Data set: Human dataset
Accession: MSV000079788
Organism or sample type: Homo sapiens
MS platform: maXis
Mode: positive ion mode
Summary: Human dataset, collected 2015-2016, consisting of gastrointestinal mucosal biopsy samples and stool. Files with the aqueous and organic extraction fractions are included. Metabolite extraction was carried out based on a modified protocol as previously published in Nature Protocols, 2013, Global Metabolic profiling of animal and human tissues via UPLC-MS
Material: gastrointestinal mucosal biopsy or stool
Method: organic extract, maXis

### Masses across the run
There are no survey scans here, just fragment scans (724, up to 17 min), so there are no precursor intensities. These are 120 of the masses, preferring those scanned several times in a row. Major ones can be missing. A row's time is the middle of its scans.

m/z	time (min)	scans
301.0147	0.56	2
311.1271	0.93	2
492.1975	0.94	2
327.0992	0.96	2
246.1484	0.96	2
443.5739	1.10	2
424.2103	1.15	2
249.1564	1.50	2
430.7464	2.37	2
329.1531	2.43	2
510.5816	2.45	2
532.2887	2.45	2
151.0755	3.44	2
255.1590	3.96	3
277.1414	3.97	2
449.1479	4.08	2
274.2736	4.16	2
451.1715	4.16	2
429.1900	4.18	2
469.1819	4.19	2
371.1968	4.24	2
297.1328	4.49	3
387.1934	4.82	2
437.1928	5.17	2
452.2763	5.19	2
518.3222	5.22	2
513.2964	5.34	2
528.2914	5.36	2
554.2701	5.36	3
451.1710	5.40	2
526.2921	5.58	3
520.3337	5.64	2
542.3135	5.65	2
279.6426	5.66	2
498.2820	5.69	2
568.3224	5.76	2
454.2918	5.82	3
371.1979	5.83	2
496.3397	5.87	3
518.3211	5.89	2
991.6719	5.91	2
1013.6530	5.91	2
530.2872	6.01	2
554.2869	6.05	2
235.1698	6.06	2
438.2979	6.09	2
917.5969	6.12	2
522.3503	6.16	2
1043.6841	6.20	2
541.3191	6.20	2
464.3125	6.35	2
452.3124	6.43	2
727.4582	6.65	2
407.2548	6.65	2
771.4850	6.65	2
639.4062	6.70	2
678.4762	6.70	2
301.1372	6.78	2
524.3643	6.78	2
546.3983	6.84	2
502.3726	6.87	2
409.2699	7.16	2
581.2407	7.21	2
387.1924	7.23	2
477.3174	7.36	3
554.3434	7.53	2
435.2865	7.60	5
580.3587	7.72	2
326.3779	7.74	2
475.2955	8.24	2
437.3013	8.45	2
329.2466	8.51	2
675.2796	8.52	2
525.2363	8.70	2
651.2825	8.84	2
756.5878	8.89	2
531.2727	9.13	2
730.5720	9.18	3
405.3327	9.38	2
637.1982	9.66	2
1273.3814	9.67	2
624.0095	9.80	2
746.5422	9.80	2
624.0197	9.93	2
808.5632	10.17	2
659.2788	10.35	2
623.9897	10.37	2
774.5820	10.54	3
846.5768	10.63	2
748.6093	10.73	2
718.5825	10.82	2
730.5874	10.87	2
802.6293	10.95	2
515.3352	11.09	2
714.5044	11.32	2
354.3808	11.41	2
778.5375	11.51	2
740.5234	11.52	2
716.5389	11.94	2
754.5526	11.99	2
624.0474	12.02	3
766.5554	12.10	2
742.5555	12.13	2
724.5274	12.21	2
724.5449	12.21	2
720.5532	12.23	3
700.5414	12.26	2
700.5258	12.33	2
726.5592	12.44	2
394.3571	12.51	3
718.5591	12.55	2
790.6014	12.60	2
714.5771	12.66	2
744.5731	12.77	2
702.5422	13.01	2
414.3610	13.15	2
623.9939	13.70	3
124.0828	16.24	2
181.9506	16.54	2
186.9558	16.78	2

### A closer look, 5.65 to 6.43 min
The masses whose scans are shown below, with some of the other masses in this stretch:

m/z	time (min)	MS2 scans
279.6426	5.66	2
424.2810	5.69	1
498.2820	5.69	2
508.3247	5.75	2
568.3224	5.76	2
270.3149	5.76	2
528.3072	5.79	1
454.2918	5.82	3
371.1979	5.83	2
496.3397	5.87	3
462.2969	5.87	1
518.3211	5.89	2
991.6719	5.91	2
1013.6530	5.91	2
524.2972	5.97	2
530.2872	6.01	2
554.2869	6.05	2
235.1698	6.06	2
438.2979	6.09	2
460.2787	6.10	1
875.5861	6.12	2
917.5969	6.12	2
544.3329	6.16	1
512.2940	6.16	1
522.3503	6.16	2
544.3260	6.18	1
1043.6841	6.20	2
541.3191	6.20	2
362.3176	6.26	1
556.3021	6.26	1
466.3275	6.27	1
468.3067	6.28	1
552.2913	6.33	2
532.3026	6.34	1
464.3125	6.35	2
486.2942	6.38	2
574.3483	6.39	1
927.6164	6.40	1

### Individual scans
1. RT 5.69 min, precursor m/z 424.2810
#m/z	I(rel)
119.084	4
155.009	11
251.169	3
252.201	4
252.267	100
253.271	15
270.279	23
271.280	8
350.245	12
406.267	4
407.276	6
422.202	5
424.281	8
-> Assigned ions: 350.245 C17H37NO4P+, 270.279 C17H36NO+, 252.267 C17H34N+, 155.009 C3H8O5P+, 119.084 C9H11+. A weak lead: LPE O-15:1, C20H42NO6P, [M+H]+.

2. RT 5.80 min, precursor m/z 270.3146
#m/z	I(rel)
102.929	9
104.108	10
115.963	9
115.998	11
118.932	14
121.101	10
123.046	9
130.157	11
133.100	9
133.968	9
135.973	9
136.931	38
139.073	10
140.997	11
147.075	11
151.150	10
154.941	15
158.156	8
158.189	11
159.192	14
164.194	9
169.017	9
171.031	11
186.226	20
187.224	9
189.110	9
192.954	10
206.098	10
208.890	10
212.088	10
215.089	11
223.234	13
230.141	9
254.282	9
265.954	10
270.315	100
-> Ion formula probably C18H40N+. Much of the strong signal is not assigned to this ion.

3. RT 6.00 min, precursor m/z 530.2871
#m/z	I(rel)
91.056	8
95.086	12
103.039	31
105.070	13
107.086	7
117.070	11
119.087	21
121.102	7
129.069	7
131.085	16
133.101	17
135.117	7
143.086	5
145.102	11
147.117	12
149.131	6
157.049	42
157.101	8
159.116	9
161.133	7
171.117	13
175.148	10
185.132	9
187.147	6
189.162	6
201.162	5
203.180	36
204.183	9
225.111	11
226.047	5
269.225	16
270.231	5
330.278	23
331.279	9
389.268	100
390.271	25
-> Losses from the precursor: C2H8NO4P to 389.268. Ion formula probably C26H45NO8P+.

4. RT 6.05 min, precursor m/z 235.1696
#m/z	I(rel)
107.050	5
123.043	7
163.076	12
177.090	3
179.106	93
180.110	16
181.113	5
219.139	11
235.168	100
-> Losses from the precursor: C4H8 to 179.106. Assigned ions: 179.106 C11H15O2+, 163.076 C10H11O2+. Likely 3,5-Ditert-butyl-4-hydroxybenzaldehyde, CC(C)(C)c1cc(C=O)cc(C(C)(C)C)c1O (C15H22O2, [M+H]+).
Candidates for C15H22O2 [M+H]+, with the chance of each:
0.87 3,5-Ditert-butyl-4-hydroxybenzaldehyde, CC(C)(C)c1cc(C=O)cc(C(C)(C)C)c1O
0.05 3,5-Di-tert-butylsalicylaldehyde, CC(C)(C)c1cc(C=O)c(O)c(C(C)(C)C)c1
0.08 something else

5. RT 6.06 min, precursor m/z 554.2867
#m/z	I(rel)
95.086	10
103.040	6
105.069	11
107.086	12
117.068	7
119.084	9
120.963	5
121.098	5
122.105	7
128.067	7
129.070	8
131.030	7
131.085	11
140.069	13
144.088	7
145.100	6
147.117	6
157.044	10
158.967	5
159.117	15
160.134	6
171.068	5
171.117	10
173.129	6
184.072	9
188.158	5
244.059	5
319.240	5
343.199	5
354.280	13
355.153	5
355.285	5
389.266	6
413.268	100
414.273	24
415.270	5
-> Losses from the precursor: C2H8NO4P to 413.268. Fragments with one fitting formula: 171.117 C13H15+, 159.117 C12H15+, 131.085 C10H11+, 107.086 C8H11+, 95.086 C7H11+. No confident formula. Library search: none. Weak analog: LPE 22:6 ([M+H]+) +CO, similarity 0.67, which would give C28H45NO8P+.

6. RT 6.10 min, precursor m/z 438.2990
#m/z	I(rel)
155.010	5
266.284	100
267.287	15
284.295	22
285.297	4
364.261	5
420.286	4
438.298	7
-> C21H44NO6P, seen as [M+H]+: LPE O-16:1. The chain is known only by its carbons and double bonds.

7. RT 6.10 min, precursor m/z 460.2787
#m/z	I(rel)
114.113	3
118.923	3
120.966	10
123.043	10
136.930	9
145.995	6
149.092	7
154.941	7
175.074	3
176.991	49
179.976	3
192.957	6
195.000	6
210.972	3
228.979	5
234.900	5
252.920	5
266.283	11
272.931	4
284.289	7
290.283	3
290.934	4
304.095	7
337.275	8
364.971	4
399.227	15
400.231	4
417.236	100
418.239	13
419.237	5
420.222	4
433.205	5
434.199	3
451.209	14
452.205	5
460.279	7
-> Elutes with scan 6, and together they fit one molecule, C21H44NO6P, as [M+H]+ there and [M+Na]+ here. The ion is then C21H44NNaO6P+.

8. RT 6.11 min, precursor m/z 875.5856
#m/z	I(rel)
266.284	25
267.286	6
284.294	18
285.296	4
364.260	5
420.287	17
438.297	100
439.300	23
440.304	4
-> Elutes with scan 6, and the two masses fit one molecule, C21H44NO6P, as [M+H]+ there and [2M+H]+ here. So this ion is probably C42H89N2O12P2+.

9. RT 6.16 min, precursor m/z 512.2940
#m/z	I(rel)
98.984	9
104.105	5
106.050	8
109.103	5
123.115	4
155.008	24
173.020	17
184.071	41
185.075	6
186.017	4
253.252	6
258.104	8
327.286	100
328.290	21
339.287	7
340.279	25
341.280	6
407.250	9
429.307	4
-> The ion is C23H47NO9P+.

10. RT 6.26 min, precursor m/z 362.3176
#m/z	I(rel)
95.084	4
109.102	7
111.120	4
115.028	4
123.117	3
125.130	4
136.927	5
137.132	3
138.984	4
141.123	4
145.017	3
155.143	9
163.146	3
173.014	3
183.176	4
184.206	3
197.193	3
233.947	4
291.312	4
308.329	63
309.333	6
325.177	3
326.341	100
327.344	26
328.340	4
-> Losses from the precursor: HCl to 326.341. Ion formula probably C21H45ClNO+. A better scan would help confirm this.

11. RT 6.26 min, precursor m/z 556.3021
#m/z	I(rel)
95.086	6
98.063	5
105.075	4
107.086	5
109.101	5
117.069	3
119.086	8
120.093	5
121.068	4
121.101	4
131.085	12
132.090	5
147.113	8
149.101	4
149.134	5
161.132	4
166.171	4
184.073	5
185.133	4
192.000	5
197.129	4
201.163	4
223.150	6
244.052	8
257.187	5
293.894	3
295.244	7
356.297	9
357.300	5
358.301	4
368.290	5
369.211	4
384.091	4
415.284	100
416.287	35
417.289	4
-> The ion is C28H47NO8P+.

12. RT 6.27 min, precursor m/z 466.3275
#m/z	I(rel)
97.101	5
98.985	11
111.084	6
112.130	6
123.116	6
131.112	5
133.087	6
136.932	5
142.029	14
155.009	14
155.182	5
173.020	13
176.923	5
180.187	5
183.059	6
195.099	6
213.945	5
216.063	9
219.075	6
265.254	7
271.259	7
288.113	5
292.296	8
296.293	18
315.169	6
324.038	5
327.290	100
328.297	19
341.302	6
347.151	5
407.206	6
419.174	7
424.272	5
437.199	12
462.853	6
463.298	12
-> Assigned ions: 327.290 C20H39O3+, 296.293 C19H38NO+, 265.254 C18H33O+, 216.063 C5H15NO6P+, 173.020 C3H10O6P+, 98.985 H4O4P+. A weak lead: LPE O-18:1, C23H48NO6P, [M+H]+.

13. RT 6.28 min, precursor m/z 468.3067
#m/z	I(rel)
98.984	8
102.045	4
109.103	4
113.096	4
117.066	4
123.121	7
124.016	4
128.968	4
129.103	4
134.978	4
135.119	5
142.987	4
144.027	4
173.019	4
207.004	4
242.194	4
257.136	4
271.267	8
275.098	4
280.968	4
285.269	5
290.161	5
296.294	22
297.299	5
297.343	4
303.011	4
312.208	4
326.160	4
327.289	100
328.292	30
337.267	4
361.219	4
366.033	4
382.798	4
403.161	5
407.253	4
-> Assigned ions: 327.289 C20H39O3+, 296.294 C19H38NO+. Fragments are those of a lysophosphatidylethanolamine. Mass fits LPE 17:0, C22H46NO7P, as [M+H]+.

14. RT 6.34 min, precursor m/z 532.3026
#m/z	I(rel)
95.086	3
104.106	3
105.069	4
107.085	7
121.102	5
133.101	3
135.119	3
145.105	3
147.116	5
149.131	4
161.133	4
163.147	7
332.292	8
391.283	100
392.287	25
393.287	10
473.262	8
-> Fragments: 473.262 C24H42O7P+, 391.283 C24H39O4+. The ion is C26H47NO8P+. Likely class: Glycerophospholipids.

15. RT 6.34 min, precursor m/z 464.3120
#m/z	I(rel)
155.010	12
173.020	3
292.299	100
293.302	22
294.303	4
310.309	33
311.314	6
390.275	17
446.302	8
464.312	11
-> [M+H]+ of C23H46NO6P. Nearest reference: LPE O-18:2; the fit is partial.

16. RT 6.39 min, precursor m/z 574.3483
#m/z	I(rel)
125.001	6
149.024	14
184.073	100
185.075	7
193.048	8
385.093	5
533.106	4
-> Ion formula probably C29H53NO8P+.

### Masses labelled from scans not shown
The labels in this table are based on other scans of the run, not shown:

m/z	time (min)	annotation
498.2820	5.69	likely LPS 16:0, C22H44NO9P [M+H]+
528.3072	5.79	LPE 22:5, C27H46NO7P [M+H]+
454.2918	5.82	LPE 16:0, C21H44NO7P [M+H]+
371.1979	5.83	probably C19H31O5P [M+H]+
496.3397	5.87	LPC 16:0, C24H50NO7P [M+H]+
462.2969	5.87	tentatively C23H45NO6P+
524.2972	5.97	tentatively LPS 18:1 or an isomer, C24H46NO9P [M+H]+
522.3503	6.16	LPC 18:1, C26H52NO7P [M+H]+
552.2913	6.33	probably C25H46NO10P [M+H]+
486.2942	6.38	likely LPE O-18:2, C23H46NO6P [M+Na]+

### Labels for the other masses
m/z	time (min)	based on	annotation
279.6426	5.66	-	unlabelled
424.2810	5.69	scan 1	tentatively LPE O-15:1, C20H42NO6P [M+H]+
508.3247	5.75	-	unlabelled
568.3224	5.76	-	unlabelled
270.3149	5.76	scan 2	tentatively C18H40N+ (the spectrum may be mixed)
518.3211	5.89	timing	probably [M+Na]+ of the molecule that gives 496.3397 (LPC 16:0)
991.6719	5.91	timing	probably [2M+H]+ of the molecule that gives 496.3397 (LPC 16:0)
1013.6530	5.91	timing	probably [2M+Na]+ of the molecule that gives 496.3397 (LPC 16:0)
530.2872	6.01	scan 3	tentatively C26H45NO8P+
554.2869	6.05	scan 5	unlabelled
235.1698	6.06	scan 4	likely 3,5-Ditert-butyl-4-hydroxybenzaldehyde, C15H22O2 [M+H]+, usually a lab contaminant
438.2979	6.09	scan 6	putatively LPE O-16:1, C21H44NO6P [M+H]+
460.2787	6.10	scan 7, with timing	probably [M+Na]+ of the molecule that gives 438.2979 (putatively LPE O-16:1)
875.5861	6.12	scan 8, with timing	probably [2M+H]+ of the molecule that gives 438.2979 (putatively LPE O-16:1)
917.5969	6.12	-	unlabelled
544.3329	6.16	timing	probably [M+Na]+ of the molecule that gives 522.3503 (LPC 18:1)
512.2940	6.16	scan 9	C23H47NO9P+
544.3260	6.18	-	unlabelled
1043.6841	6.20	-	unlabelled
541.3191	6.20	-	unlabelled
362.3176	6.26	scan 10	tentatively C21H45ClNO+
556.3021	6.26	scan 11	C28H47NO8P+
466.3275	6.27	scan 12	tentatively LPE O-18:1, C23H48NO6P [M+H]+
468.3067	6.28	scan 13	LPE 17:0, C22H46NO7P [M+H]+
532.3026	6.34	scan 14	C26H47NO8P+
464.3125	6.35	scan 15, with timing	probably [M+H]+ of the molecule that gives 486.2942 (likely LPE O-18:2)
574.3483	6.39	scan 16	tentatively C29H53NO8P+
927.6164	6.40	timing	probably [2M+H]+ of the molecule that gives 486.2942 (likely LPE O-18:2)

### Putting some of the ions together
- At 5.87 min, 4 masses probably come from one molecule, LPC 16:0 (C24H50NO7P): 496.3397 [M+H]+, 518.3211 [M+Na]+, 991.6719 [2M+H]+ and 1013.6530 [2M+Na]+.
- At 6.09 min, 3 masses probably come from one molecule, putatively LPE O-16:1 (C21H44NO6P): 438.2979 [M+H]+, 460.2787 [M+Na]+ and 875.5861 [2M+H]+.
- At 6.16 min, 2 masses probably come from one molecule, LPC 18:1 (C26H52NO7P): 522.3503 [M+H]+ and 544.3329 [M+Na]+.
- At 6.38 min, 3 masses probably come from one molecule, likely LPE O-18:2 (C23H46NO6P): 486.2942 [M+Na]+, 464.3125 [M+H]+ and 927.6164 [2M+H]+.